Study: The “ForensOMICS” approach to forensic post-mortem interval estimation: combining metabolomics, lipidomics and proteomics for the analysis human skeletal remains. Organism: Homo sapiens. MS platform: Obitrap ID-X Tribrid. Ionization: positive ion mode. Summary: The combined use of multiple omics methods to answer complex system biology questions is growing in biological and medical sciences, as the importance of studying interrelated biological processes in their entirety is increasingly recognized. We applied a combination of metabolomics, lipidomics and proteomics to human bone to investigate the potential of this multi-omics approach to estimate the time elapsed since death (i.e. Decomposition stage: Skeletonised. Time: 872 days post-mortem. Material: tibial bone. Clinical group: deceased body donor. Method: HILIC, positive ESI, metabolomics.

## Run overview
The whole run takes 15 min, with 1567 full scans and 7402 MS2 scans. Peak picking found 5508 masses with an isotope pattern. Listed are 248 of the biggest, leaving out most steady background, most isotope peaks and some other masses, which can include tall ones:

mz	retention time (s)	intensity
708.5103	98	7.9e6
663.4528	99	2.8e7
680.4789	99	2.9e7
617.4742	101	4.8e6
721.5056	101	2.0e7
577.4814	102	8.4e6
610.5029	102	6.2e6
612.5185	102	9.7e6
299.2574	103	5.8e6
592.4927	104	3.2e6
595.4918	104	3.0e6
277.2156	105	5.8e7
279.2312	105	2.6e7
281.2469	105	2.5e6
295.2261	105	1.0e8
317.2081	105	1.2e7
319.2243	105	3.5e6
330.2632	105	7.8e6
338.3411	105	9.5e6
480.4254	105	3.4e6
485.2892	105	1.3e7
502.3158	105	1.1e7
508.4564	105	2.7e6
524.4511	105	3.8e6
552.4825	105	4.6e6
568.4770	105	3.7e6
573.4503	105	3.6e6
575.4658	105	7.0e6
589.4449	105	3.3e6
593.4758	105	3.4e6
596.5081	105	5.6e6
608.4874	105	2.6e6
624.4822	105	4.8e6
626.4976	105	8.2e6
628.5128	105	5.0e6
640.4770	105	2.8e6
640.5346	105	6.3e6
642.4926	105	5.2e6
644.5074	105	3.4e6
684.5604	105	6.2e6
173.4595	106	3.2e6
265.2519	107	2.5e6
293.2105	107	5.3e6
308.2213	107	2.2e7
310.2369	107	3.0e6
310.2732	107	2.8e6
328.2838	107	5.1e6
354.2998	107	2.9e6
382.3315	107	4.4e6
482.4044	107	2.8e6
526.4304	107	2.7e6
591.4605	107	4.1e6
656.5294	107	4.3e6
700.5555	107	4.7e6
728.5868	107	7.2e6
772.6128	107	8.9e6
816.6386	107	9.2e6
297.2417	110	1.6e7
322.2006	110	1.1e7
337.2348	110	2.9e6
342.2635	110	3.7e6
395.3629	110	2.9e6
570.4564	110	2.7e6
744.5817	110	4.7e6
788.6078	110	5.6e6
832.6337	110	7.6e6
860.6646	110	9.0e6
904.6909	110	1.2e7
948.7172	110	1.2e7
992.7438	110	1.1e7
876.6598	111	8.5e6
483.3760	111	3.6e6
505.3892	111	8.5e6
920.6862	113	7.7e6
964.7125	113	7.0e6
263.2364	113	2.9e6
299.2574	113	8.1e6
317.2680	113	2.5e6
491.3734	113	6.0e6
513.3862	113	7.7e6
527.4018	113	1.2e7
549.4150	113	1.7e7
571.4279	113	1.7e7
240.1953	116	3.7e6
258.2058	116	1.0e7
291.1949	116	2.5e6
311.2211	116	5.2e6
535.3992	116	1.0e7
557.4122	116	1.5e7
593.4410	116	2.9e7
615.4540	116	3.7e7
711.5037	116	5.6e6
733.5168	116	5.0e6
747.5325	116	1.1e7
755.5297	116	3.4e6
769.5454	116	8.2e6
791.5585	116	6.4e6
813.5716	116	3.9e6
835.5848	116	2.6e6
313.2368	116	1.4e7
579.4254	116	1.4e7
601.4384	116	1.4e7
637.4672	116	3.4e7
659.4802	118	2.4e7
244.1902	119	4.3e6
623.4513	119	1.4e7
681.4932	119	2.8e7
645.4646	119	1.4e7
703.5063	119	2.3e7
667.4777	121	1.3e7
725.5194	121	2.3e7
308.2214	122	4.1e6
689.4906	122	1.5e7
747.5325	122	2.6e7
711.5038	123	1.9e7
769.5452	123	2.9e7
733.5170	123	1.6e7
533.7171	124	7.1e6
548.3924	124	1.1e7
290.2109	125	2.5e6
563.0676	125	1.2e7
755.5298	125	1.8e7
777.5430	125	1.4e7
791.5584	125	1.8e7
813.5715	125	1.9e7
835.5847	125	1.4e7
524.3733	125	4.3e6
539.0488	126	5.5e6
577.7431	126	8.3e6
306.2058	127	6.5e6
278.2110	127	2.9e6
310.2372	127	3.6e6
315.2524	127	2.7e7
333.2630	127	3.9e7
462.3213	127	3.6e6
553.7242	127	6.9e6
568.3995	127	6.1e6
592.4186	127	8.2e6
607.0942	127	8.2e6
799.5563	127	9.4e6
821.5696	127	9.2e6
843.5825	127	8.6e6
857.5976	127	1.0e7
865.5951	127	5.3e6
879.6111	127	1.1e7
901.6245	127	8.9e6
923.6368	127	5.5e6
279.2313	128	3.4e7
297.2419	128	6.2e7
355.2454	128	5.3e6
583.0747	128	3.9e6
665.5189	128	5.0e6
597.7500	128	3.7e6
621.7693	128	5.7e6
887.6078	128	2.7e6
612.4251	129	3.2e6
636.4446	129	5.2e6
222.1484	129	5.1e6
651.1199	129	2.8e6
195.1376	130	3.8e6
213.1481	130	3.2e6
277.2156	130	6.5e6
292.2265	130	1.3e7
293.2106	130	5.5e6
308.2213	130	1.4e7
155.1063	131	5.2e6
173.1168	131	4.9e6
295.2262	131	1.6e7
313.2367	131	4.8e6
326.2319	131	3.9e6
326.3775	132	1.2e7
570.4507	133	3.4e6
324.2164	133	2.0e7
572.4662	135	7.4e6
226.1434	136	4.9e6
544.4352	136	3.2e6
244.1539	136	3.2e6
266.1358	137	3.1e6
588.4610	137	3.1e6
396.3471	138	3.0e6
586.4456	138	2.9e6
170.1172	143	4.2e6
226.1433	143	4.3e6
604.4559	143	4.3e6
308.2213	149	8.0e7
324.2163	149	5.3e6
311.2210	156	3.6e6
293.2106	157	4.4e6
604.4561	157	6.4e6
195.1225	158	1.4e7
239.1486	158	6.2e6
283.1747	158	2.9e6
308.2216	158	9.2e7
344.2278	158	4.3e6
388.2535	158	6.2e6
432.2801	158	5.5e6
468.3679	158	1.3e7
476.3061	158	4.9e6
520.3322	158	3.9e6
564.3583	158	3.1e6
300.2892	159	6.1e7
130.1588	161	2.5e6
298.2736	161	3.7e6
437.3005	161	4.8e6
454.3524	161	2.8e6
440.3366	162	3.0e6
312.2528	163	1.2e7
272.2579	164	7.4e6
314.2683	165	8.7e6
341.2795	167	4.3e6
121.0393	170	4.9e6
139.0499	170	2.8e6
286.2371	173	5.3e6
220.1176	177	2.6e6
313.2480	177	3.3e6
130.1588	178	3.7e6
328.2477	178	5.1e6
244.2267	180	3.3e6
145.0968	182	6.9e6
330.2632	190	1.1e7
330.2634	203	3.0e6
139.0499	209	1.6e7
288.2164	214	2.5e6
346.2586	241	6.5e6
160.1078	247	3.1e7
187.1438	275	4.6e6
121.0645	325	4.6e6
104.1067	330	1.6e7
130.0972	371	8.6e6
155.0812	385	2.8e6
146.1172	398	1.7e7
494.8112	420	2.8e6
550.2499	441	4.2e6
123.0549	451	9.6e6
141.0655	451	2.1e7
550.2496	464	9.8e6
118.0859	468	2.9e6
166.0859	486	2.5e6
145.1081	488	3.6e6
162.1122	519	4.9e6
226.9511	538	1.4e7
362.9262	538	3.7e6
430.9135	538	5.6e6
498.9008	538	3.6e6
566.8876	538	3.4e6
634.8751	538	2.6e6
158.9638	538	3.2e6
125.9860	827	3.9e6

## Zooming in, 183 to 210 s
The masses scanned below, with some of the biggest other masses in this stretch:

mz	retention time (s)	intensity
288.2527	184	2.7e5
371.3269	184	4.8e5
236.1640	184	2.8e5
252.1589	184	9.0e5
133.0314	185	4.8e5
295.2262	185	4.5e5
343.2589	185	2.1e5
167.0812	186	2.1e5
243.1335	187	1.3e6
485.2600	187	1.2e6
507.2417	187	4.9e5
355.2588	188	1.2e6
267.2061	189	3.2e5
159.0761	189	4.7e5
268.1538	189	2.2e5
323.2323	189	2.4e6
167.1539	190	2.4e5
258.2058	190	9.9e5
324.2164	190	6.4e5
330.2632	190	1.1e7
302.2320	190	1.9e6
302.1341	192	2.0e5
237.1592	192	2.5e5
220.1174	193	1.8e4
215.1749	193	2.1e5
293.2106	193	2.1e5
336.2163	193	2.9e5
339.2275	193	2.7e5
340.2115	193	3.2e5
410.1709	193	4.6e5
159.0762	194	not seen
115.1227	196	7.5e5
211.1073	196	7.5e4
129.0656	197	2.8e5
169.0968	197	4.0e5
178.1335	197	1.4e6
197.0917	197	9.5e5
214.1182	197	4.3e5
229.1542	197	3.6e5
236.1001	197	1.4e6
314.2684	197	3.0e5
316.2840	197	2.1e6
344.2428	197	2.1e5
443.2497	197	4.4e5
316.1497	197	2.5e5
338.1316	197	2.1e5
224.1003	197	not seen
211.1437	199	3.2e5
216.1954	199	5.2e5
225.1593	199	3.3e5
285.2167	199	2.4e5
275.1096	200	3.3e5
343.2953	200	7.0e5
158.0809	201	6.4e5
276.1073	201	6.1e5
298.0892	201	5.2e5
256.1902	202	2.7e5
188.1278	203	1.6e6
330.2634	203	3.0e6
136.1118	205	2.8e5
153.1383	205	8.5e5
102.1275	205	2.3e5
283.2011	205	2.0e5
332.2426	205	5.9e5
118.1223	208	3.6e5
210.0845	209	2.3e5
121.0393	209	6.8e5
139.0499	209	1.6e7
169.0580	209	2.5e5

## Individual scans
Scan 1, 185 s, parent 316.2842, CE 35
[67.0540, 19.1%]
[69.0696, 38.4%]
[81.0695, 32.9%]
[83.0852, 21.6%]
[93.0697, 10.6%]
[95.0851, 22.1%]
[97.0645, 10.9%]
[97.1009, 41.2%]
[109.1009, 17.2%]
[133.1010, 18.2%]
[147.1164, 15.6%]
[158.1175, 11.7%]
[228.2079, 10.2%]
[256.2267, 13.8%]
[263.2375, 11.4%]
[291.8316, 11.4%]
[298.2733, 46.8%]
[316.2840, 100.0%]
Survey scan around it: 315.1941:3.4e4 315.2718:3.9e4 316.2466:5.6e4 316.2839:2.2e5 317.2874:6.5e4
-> Ion formula C18H38NO3+; adduct and structure open. Likely class: Fatty Acyls.
Annotated peaks:
  67.0540 C5H7+
  69.0696 C5H9+
  81.0695 C6H9+
  83.0852 C6H11+
  93.0697 C7H9+
  95.0851 C7H11+
  97.0645 C6H9O+
  97.1009 C7H13+
  109.1009 C8H13+
  133.1010 C10H13+
  147.1164 C11H15+
  158.1175 C8H16NO2+ (loss of C10H22O)
  256.2267 C15H30NO2+ (loss of C3H8O)
  298.2733 C18H36NO2+ (loss of H2O)
  316.2840 precursor

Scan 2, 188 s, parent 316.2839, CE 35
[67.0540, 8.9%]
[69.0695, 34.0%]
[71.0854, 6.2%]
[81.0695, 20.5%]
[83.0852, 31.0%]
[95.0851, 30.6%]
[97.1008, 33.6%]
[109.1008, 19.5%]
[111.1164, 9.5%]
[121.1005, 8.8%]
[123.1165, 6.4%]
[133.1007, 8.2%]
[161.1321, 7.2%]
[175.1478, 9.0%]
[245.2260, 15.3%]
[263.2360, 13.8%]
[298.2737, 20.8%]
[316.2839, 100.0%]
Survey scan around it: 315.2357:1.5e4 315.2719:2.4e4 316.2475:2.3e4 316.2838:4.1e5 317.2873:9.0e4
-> Ion formula C18H38NO3+; adduct and structure open.
Annotated peaks:
  67.0540 C5H7+
  69.0695 C5H9+
  71.0854 C5H11+
  81.0695 C6H9+
  83.0852 C6H11+
  95.0851 C7H11+
  97.1008 C7H13+
  109.1008 C8H13+
  111.1164 C8H15+
  121.1005 C9H13+
  123.1165 C9H15+
  133.1007 C10H13+
  161.1321 C12H17+
  245.2260 C18H29+
  263.2360 C18H31O+ (loss of 2 H2O + NH3)
  298.2737 C18H36NO2+ (loss of H2O)
  316.2839 precursor

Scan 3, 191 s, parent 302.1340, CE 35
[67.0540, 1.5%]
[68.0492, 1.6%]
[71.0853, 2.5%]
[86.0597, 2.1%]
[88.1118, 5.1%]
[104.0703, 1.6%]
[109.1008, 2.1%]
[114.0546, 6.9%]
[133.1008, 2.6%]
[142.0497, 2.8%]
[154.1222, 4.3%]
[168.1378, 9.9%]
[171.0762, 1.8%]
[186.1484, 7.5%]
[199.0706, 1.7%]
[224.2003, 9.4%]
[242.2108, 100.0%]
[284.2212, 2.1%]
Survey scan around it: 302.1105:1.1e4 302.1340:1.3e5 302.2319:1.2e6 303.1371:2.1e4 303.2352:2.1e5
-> Ion formula C12H20N3O6+; adduct and structure open. This scan alone may not settle the call. Some main peaks are unassigned, so the spectrum may be mixed. The spectrum may be mixed.

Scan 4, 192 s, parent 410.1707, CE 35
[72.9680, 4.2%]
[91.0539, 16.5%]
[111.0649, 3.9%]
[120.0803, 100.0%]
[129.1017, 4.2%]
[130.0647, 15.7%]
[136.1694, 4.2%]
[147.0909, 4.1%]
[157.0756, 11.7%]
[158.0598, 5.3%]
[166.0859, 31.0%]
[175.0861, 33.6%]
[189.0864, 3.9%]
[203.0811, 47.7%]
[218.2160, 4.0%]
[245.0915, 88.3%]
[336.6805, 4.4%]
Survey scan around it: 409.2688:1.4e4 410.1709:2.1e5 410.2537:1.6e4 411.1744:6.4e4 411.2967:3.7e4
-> Likely formula C22H23N3O5 ([M+H]+, ion C22H24N3O5+). Likely class: Carboxylic acids and derivatives.
Annotated peaks:
  91.0539 C7H7+
  120.0803 C8H10N+
  129.1017 C6H13N2O+
  130.0647 C9H8N+
  147.0909 C9H11N2+
  157.0756 C10H9N2+
  158.0598 C10H8NO+
  166.0859 C9H12NO2+
  175.0861 C10H11N2O+
  203.0811 C11H11N2O2+
  245.0915 C13H13N2O3+ (loss of C9H11NO2)
Ranked candidates for C22H23N3O5 [M+H]+:
  O=C(CC1NC(=O)C(Cc2ccccc2)NC1=O)NC(Cc1ccccc1)C(=O)O (in silico) 0.17
  other 0.83

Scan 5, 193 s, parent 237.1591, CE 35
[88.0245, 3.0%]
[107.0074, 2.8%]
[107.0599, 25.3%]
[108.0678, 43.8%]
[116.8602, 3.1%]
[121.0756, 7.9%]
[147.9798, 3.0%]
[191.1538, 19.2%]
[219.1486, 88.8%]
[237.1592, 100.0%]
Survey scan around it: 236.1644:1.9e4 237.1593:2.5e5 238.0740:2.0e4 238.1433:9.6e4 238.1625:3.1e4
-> Likely formula C13H20N2O2 ([M+H]+, ion C13H21N2O2+).
Annotated peaks:
  107.0599 C6H7N2+ (loss of C7H14O2)
  108.0678 C6H8N2+•
  121.0756 C7H9N2+ (loss of C6H12O2)
  191.1538 C12H19N2+ (loss of CH2O2)
  219.1486 C13H19N2O+ (loss of H2O)
  237.1592 precursor

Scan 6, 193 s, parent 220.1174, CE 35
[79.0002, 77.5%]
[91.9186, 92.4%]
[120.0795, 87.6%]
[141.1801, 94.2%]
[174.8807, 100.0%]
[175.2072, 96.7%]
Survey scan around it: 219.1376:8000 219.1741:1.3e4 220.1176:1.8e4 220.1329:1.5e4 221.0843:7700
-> Ion formula C9H18NO5+; adduct and structure open. This scan alone may not settle the call. Some main peaks are unassigned, so the spectrum may be mixed.

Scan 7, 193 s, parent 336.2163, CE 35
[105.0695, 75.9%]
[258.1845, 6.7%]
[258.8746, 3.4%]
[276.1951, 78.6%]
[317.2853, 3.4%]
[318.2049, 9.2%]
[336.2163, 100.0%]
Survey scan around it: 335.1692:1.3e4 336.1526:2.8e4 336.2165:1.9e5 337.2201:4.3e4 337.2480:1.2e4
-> Ion formula C19H30NO4+; adduct and structure open.
Annotated peaks:
  105.0695 C8H9+
  258.1845 C17H24NO+ (loss of C2H6O3)
  276.1951 C17H26NO2+ (loss of C2H4O2)
  318.2049 C19H28NO3+ (loss of H2O)
  336.2163 precursor

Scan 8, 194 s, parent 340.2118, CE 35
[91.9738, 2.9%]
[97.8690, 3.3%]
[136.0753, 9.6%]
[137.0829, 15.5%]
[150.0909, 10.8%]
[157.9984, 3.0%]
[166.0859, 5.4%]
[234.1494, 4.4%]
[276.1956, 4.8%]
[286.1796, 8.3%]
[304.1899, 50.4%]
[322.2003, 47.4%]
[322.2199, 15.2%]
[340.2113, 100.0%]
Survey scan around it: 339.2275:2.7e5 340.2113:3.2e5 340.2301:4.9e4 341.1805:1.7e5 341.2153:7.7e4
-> Likely formula C18H29NO5 ([M+H]+, ion C18H30NO5+).
Annotated peaks:
  136.0753 C8H10NO+
  137.0829 C8H11NO+•
  150.0909 C9H12NO+ (loss of C9H18O4)
  166.0859 C9H12NO2+ (loss of C9H18O3)
  276.1956 C17H26NO2+ (loss of CH2O2 + H2O)
  286.1796 C18H24NO2+ (loss of 3 H2O)
  304.1899 C18H26NO3+ (loss of 2 H2O)
  322.2003 C18H28NO4+ (loss of H2O)
  340.2113 precursor

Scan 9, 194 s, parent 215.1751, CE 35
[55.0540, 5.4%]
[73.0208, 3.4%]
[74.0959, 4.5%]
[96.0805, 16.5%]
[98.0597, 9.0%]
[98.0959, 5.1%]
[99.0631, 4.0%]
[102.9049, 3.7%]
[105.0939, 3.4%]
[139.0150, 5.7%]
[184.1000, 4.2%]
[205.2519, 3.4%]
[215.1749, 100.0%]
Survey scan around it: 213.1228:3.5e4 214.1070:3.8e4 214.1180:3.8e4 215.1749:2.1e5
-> Ion formula probably C11H23N2O2+.
Annotated peaks:
  55.0540 C4H7+ (loss of C7H16N2O2)
  74.0959 C4H12N+ (loss of C7H11NO2)
  96.0805 C6H10N+ (loss of C5H13NO2)
  98.0597 C5H8NO+ (loss of C6H15NO)
  98.0959 C6H12N+ (loss of C5H11NO2)
  215.1749 precursor

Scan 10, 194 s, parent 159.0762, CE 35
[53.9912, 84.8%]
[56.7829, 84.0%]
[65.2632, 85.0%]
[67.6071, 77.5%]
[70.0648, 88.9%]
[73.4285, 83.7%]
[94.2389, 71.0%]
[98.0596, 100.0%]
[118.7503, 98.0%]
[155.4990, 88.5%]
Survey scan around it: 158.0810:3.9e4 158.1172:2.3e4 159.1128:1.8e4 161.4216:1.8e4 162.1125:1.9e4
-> Likely formula C6H10N2O3 ([M+H]+, ion C6H11N2O3+). Some main peaks are unassigned, so the spectrum may be mixed.

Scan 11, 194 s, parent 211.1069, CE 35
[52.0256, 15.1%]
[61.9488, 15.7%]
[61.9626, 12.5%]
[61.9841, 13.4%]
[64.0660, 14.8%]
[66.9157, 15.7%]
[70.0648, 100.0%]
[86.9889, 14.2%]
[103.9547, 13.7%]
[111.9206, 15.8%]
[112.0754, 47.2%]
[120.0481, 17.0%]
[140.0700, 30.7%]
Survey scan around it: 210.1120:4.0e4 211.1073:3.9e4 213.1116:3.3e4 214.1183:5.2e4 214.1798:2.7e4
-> Ion formula C10H15N2O3+; adduct and structure open. This scan alone may not settle the call.
Annotated peaks:
  70.0648 C4H8N+ (loss of C6H7NO3)
  112.0754 C6H10NO+ (loss of C4H5NO2)
  140.0700 C7H10NO2+ (loss of C3H5NO)

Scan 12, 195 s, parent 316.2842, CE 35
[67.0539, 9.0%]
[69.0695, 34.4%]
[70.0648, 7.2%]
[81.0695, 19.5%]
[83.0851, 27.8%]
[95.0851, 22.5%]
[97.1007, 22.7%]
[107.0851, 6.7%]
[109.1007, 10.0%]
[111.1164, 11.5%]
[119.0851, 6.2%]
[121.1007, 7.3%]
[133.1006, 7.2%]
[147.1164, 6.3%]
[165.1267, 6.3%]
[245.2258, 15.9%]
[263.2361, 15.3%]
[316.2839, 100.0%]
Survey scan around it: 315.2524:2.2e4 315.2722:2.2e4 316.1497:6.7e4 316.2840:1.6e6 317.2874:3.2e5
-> Ion formula C18H38NO3+; adduct and structure open.
Annotated peaks:
  67.0539 C5H7+
  69.0695 C5H9+
  81.0695 C6H9+
  83.0851 C6H11+
  95.0851 C7H11+
  97.1007 C7H13+
  107.0851 C8H11+
  109.1007 C8H13+
  111.1164 C8H15+
  119.0851 C9H11+
  121.1007 C9H13+
  133.1006 C10H13+
  147.1164 C11H15+
  165.1267 C11H17O+
  245.2258 C18H29+
  263.2361 C18H31O+ (loss of 2 H2O + NH3)
  316.2839 precursor

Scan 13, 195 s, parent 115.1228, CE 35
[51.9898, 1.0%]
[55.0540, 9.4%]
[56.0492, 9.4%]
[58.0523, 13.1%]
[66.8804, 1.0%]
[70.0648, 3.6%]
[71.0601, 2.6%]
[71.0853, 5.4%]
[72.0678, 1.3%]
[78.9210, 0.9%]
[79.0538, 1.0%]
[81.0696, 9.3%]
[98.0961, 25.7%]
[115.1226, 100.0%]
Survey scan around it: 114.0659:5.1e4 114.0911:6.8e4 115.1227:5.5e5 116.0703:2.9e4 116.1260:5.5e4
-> Likely formula C6H14N2 ([M+H]+, ion C6H15N2+). Likely class: Organonitrogen compounds.
Annotated peaks:
  55.0540 C4H7+ (loss of C2H8N2)
  56.0492 C3H6N+ (loss of C3H9N)
  70.0648 C4H8N+ (loss of C2H7N)
  71.0601 C3H7N2+ (loss of C3H8)
  71.0853 C5H11+ (loss of CH4N2)
  98.0961 C6H12N+ (loss of NH3)
  115.1226 precursor
Ranked candidates for C6H14N2 [M+H]+:
  hexanimidamide, CCCCCC(=N)N 0.23
  4-methylpentanimidamide, CC(C)CCC(=N)N 0.05
  other 0.72

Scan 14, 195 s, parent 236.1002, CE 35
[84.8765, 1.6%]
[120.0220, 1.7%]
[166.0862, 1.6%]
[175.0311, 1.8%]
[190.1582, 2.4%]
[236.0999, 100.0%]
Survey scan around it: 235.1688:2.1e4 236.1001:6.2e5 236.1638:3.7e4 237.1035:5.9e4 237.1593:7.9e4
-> Ion formula probably C9H15N3NaO3+. This scan alone may not settle the call.

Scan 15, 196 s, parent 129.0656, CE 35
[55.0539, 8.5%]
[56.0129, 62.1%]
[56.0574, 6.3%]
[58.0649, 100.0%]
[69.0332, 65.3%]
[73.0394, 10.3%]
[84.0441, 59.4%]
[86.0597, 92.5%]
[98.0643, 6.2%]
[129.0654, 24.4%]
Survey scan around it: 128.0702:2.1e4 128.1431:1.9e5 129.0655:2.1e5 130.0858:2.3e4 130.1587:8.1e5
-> [M+H]+, C5H8N2O2, CC1CNC(=O)NC1=O, 5,6-dihydro thymine [level 2]. Compound class: Diazines.
Annotated peaks:
  56.0129 C2H2NO+ (loss of C3H7NO)
  58.0649 C3H8N+ (loss of C2HNO2)
  69.0332 C4H5O+ (loss of CH4N2O)
  73.0394 C2H5N2O+ (loss of C3H4O)
  84.0441 C4H6NO+ (loss of CH3NO)
  86.0597 C4H8NO+ (loss of HNCO)
  129.0654 precursor

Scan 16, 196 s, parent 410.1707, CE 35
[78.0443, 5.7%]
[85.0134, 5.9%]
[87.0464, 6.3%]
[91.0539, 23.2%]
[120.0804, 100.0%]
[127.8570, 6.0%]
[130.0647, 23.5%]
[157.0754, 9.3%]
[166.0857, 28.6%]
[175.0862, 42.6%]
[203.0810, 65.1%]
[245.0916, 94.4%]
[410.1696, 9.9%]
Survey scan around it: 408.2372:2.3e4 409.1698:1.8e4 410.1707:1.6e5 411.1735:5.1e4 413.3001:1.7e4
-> Likely formula C22H23N3O5 ([M+H]+, ion C22H24N3O5+). Likely class: Carboxylic acids and derivatives.
Annotated peaks:
  91.0539 C7H7+
  120.0804 C8H10N+
  130.0647 C9H8N+
  157.0754 C10H9N2+
  166.0857 C9H12NO2+
  175.0862 C10H11N2O+
  203.0810 C11H11N2O2+
  245.0916 C13H13N2O3+ (loss of C9H11NO2)
  410.1696 precursor
Ranked candidates for C22H23N3O5 [M+H]+:
  O=C(CC1NC(=O)C(Cc2ccccc2)NC1=O)NC(Cc1ccccc1)C(=O)O (in silico) 0.17
  other 0.83

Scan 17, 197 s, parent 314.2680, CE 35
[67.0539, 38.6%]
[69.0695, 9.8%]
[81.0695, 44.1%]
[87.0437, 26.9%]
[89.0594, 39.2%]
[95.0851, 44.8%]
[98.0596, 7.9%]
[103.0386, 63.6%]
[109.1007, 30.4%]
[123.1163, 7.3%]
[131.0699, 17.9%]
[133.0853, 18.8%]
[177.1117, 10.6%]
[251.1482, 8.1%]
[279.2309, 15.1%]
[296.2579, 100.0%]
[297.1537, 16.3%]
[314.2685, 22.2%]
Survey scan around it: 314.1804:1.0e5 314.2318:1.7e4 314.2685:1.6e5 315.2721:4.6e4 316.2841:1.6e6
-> Ion formula C18H36NO3+; adduct and structure open.
Annotated peaks:
  67.0539 C5H7+
  69.0695 C5H9+
  81.0695 C6H9+
  87.0437 C4H7O2+
  95.0851 C7H11+
  98.0596 C5H8NO+
  103.0386 C4H7O3+
  109.1007 C8H13+
  123.1163 C9H15+ (loss of C9H21NO3)
  131.0699 C6H11O3+ (loss of C12H25N)
  279.2309 C18H31O2+ (loss of H2O + NH3)
  296.2579 C18H34NO2+ (loss of H2O)
  314.2685 precursor

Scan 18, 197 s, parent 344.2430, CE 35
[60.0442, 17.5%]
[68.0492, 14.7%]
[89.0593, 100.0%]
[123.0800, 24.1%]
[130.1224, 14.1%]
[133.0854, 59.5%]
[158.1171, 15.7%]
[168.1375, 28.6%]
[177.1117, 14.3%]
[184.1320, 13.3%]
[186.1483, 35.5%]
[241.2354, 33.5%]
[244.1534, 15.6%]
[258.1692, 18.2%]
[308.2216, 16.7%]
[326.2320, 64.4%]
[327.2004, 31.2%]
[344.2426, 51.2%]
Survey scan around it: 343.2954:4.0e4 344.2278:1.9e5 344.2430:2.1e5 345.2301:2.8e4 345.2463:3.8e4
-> Ion formula C18H34NO5+; adduct and structure open.
Annotated peaks:
  60.0442 C2H6NO+
  68.0492 C4H6N+
  123.0800 C8H11O+
  130.1224 C7H16NO+
  158.1171 C8H16NO2+ (loss of C10H18O3)
  168.1375 C10H18NO+ (loss of C8H16O4)
  184.1320 C10H18NO2+ (loss of C8H16O3)
  186.1483 C10H20NO2+ (loss of C8H14O3)
  244.1534 C12H22NO4+ (loss of C6H12O)
  258.1692 C13H24NO4+ (loss of C5H10O)
  308.2216 C18H30NO3+ (loss of 2 H2O)
  326.2320 C18H32NO4+ (loss of H2O)
  344.2426 precursor

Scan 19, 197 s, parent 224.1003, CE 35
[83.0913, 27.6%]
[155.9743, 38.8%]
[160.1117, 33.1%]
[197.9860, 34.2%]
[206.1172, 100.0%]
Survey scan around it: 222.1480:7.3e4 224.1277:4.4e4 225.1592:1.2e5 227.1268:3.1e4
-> Ion formula probably C8H15N3NaO3+. This ion alone may not settle the call. Some main peaks are unassigned, so the spectrum may be mixed.

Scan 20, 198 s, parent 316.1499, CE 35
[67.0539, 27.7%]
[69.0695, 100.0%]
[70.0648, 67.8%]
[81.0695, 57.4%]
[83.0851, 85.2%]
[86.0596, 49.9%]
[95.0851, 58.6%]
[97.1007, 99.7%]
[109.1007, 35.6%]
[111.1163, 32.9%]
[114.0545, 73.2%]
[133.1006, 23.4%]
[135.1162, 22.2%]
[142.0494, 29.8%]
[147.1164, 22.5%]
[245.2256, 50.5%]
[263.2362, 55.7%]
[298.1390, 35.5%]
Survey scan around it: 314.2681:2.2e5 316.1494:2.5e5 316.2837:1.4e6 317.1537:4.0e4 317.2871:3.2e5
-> Likely formula C13H21N3O6 ([M+H]+, ion C13H22N3O6+). Likely class: Carboxylic acids and derivatives. This scan alone may not settle the call. The spectrum may be mixed.
Annotated peaks:
  67.0539 C5H7+
  69.0695 C5H9+
  70.0648 C4H8N+
  81.0695 C6H9+
  83.0851 C6H11+
  86.0596 C4H8NO+
  95.0851 C7H11+
  97.1007 C7H13+
  109.1007 C8H13+
  111.1163 C8H15+
  114.0545 C5H8NO2+
  133.1006 C10H13+ (loss of C3H9N3O6)
  135.1162 C10H15+ (loss of C3H7N3O6)
  142.0494 C6H8NO3+ (loss of C7H14N2O3)
  147.1164 C11H15+ (loss of C2H7N3O6)
  298.1390 C13H20N3O5+ (loss of H2O)

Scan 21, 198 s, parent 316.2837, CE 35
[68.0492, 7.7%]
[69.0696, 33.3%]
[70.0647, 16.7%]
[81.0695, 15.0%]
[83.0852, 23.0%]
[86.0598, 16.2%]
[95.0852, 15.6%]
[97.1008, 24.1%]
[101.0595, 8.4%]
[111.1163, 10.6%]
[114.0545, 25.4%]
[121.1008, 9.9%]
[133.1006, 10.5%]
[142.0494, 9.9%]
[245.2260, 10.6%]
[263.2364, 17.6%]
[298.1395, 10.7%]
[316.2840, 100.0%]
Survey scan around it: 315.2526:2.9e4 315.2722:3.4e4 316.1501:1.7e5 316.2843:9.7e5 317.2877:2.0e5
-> Ion formula probably C18H38NO3+.
Annotated peaks:
  68.0492 C4H6N+
  69.0696 C5H9+
  70.0647 C4H8N+
  81.0695 C6H9+
  83.0852 C6H11+
  86.0598 C4H8NO+
  95.0852 C7H11+
  97.1008 C7H13+
  101.0595 C5H9O2+
  111.1163 C8H15+
  114.0545 C5H8NO2+
  121.1008 C9H13+
  133.1006 C10H13+
  245.2260 C18H29+
  263.2364 C18H31O+ (loss of 2 H2O + NH3)
  316.2840 precursor

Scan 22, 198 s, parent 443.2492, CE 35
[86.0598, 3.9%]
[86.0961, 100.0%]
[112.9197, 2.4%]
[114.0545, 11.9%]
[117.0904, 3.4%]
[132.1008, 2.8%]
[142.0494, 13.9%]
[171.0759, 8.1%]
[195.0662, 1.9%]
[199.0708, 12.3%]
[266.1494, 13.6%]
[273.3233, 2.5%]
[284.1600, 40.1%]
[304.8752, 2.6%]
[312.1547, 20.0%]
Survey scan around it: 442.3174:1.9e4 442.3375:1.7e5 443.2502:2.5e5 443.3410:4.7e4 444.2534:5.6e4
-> Ion formula probably C20H35N4O7+.
Annotated peaks:
  86.0961 C5H12N+
  114.0545 C5H8NO2+
  142.0494 C6H8NO3+
  171.0759 C7H11N2O3+
  199.0708 C8H11N2O4+
  266.1494 C13H20N3O3+ (loss of C7H15NO4)
  284.1600 C13H22N3O4+ (loss of C7H13NO3)
  312.1547 C14H22N3O5+ (loss of C6H13NO2)

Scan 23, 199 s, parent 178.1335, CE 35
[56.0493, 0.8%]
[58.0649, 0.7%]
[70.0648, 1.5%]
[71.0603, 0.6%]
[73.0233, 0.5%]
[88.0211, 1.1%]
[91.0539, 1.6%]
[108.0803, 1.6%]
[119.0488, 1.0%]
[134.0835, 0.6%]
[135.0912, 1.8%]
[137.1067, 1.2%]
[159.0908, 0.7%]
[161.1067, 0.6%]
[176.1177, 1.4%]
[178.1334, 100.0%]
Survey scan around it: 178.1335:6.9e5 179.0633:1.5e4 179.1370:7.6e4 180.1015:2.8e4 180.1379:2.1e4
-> Ion formula C10H16N3+; adduct and structure open.
Annotated peaks:
  56.0493 C3H6N+ (loss of C7H10N2)
  58.0649 C3H8N+ (loss of C7H8N2)
  70.0648 C4H8N+ (loss of C6H8N2)
  71.0603 C3H7N2+ (loss of C7H9N)
  91.0539 C7H7+ (loss of C3H9N3)
  108.0803 C7H10N+ (loss of C3H6N2)
  134.0835 C8H10N2+•
  135.0912 C8H11N2+ (loss of C2H5N)
  137.1067 C8H13N2+ (loss of C2H3N)
  161.1067 C10H13N2+ (loss of NH3)
  178.1334 precursor

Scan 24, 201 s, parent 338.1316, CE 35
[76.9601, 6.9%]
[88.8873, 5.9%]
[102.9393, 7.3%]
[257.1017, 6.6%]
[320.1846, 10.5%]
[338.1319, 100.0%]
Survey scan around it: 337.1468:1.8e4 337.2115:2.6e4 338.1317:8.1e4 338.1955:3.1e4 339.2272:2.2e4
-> Elutes with scan 20, and the two masses fit one molecule, C13H21N3O6, as [M+H]+ there and [M+Na]+ here. So this ion is probably C13H21N3NaO6+.

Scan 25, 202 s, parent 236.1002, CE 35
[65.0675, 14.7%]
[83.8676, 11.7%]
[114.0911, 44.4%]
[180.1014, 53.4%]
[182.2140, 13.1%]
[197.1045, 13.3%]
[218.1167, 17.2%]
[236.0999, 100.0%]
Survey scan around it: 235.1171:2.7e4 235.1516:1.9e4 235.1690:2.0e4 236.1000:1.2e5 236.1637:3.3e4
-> Ion formula probably C9H15N3NaO3+. This scan alone may not settle the call.

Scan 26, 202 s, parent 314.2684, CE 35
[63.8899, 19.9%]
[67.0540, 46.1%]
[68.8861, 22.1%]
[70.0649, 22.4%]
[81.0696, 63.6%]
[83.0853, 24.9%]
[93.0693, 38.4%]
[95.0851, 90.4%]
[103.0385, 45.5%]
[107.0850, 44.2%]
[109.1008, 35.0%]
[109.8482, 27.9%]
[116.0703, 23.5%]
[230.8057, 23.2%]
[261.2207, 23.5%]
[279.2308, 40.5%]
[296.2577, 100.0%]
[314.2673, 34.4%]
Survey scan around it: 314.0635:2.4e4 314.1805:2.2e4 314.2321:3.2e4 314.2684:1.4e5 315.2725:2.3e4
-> Ion formula C18H36NO3+; adduct and structure open. Likely class: Fatty Acyls.
Annotated peaks:
  67.0540 C5H7+
  70.0649 C4H8N+
  81.0696 C6H9+
  83.0853 C6H11+
  93.0693 C7H9+
  95.0851 C7H11+
  103.0385 C4H7O3+
  107.0850 C8H11+
  109.1008 C8H13+
  116.0703 C5H10NO2+ (loss of C13H26O)
  261.2207 C18H29O+ (loss of 2 H2O + NH3)
  279.2308 C18H31O2+ (loss of H2O + NH3)
  296.2577 C18H34NO2+ (loss of H2O)
  314.2673 precursor

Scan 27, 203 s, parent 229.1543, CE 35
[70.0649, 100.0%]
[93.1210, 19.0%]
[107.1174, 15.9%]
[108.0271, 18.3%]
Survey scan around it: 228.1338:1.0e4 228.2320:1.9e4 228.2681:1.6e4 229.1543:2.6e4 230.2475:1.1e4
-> Ion formula probably C11H21N2O3+.
Annotated peaks:
  70.0649 C4H8N+ (loss of C7H13NO3)
Ranked candidates for C11H20N2O3 [M+H]+:
  Pro-ile, CCC(C)C(NC(=O)C1CCCN1)C(=O)O 0.14
  other 0.86

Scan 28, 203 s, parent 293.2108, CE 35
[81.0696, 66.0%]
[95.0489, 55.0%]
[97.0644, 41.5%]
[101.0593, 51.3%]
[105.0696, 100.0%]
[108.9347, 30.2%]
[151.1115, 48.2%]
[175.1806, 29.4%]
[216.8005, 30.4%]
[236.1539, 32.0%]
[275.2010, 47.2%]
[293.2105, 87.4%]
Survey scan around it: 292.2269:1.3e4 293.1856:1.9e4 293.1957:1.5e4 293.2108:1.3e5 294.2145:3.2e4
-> Ion formula C18H29O3+; adduct and structure open.
Annotated peaks:
  81.0696 C6H9+
  95.0489 C6H7O+ (loss of C12H22O2)
  97.0644 C6H9O+ (loss of C12H20O2)
  101.0593 C5H9O2+ (loss of C13H20O)
  105.0696 C8H9+ (loss of C10H20O3)
  151.1115 C10H15O+ (loss of C8H14O2)
  293.2105 precursor

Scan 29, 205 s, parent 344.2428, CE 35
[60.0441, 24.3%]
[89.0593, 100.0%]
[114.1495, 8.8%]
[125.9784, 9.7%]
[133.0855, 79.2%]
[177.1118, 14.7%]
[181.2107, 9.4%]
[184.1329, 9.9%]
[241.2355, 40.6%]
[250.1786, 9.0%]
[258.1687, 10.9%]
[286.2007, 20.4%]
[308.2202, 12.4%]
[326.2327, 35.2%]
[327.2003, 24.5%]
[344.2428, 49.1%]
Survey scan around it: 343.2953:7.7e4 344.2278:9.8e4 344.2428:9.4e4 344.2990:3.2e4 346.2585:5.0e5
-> Ion formula probably C18H34NO5+. This scan alone may not settle the call. The spectrum may be mixed.
Annotated peaks:
  60.0441 C2H6NO+
  184.1329 C10H18NO2+ (loss of C8H16O3)
  250.1786 C15H24NO2+
  258.1687 C13H24NO4+ (loss of C5H10O)
  286.2007 C15H28NO4+ (loss of C3H6O)
  308.2202 C18H30NO3+ (loss of 2 H2O)
  344.2428 precursor

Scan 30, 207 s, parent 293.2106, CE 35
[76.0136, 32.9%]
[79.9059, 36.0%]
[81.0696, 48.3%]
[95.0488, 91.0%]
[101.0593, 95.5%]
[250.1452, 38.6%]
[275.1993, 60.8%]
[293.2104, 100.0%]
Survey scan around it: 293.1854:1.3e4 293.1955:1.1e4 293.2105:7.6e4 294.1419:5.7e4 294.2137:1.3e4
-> Ion formula probably C18H29O3+.
Annotated peaks:
  81.0696 C6H9+
  95.0488 C6H7O+ (loss of C12H22O2)
  101.0593 C5H9O2+ (loss of C13H20O)
  275.1993 C18H27O2+ (loss of H2O)
  293.2104 precursor

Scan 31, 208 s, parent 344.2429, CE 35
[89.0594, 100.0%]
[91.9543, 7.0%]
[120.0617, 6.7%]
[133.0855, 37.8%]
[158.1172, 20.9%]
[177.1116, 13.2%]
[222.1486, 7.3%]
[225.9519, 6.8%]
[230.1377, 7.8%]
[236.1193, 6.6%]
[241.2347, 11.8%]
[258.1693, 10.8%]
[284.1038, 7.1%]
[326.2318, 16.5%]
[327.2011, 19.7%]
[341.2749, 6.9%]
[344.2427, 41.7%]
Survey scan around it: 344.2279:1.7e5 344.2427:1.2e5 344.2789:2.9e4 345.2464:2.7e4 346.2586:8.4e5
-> Ion formula probably C18H34NO5+. This scan alone may not settle the call. The spectrum may be mixed.
Annotated peaks:
  158.1172 C8H16NO2+ (loss of C10H18O3)
  230.1377 C11H20NO4+ (loss of C7H14O)
  258.1693 C13H24NO4+ (loss of C5H10O)
  326.2318 C18H32NO4+ (loss of H2O)
  344.2427 precursor

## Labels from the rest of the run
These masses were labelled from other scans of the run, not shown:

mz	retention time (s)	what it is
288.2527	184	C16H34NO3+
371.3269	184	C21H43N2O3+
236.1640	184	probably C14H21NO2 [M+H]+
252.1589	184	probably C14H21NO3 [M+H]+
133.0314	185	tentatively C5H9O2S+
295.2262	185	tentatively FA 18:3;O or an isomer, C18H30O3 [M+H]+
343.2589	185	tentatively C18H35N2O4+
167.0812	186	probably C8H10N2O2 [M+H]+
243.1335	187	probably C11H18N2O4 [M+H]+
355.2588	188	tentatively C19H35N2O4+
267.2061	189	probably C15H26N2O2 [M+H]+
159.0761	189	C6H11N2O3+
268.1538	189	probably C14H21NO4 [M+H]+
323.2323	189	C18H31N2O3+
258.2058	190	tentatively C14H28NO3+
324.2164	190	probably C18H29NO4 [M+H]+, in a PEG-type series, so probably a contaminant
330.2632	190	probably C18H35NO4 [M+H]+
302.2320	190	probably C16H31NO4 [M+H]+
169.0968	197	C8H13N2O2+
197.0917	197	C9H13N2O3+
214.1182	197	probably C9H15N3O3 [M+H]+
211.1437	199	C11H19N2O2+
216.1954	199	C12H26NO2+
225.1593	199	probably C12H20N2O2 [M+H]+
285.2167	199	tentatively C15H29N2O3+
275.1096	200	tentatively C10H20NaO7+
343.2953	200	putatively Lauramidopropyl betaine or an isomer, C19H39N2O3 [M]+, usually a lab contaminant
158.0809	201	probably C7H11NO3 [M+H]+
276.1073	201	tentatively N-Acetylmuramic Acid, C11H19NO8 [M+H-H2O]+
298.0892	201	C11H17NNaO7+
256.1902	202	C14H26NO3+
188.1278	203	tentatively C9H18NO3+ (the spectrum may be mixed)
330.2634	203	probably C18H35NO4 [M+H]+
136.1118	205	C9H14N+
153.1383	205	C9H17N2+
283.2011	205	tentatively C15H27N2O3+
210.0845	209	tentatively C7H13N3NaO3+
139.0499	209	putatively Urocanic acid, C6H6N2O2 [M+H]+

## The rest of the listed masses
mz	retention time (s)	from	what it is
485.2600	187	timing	probably [2M+H]+ of the molecule that gives 243.1335 (C11H18N2O4)
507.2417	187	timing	probably [2M+Na]+ of the molecule that gives 243.1335 (C11H18N2O4)
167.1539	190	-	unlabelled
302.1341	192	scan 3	probably C12H20N3O6+ (the spectrum may be mixed)
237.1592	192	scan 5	probably C13H20N2O2 [M+H]+
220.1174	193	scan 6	probably C9H18NO5+ (the spectrum may be mixed)
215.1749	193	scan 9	tentatively C11H23N2O2+
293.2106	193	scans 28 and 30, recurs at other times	C18H29O3+ (perhaps background, or a peak's tail)
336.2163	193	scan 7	C19H30NO4+
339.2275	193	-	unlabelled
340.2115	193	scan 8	probably C18H29NO5 [M+H]+
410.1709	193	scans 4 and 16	probably C22H23N3O5 [M+H]+
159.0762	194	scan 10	probably C6H10N2O3 [M+H]+ (the spectrum may be mixed) (not in the survey scan, so doubtful)
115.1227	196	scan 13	probably C6H14N2 [M+H]+
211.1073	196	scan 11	probably C10H15N2O3+
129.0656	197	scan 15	putatively 5,6-dihydro thymine, C5H8N2O2 [M+H]+
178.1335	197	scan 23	C10H16N3+
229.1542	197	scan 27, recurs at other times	tentatively C11H21N2O3+ (perhaps background, or a peak's tail)
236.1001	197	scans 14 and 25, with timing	probably [M+Na]+ of the molecule that gives 214.1182 (C9H15N3O3)
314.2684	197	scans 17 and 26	C18H36NO3+
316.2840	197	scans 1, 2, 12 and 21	C18H38NO3+
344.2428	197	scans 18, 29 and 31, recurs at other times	C18H34NO5+ (perhaps background, or a peak's tail)
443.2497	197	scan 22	tentatively C20H35N4O7+
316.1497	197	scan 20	probably C13H21N3O6 [M+H]+ (the spectrum may be mixed)
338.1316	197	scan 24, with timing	probably [M+Na]+ of the molecule that gives 316.1497 (C13H21N3O6)
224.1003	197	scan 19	tentatively C8H15N3NaO3+ (the spectrum may be mixed) (not in the survey scan, so doubtful)
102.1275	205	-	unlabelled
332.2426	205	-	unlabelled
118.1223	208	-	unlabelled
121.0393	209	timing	probably [M+H-H2O]+ of the molecule that gives 139.0499 (putatively Urocanic acid)
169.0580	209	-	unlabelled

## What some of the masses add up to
- At 187 s, 3 masses probably come from one molecule, C11H18N2O4: 243.1335 [M+H]+, 485.2600 [2M+H]+ and 507.2417 [2M+Na]+.
- At 197 s, 2 masses probably come from one molecule, C9H15N3O3: 214.1182 [M+H]+ and 236.1001 [M+Na]+.
- At 197 s, 2 masses probably come from one molecule, C13H21N3O6: 316.1497 [M+H]+ and 338.1316 [M+Na]+.
- At 209 s, 2 masses probably come from one molecule, putatively Urocanic acid (C6H6N2O2): 139.0499 [M+H]+ and 121.0393 [M+H-H2O]+.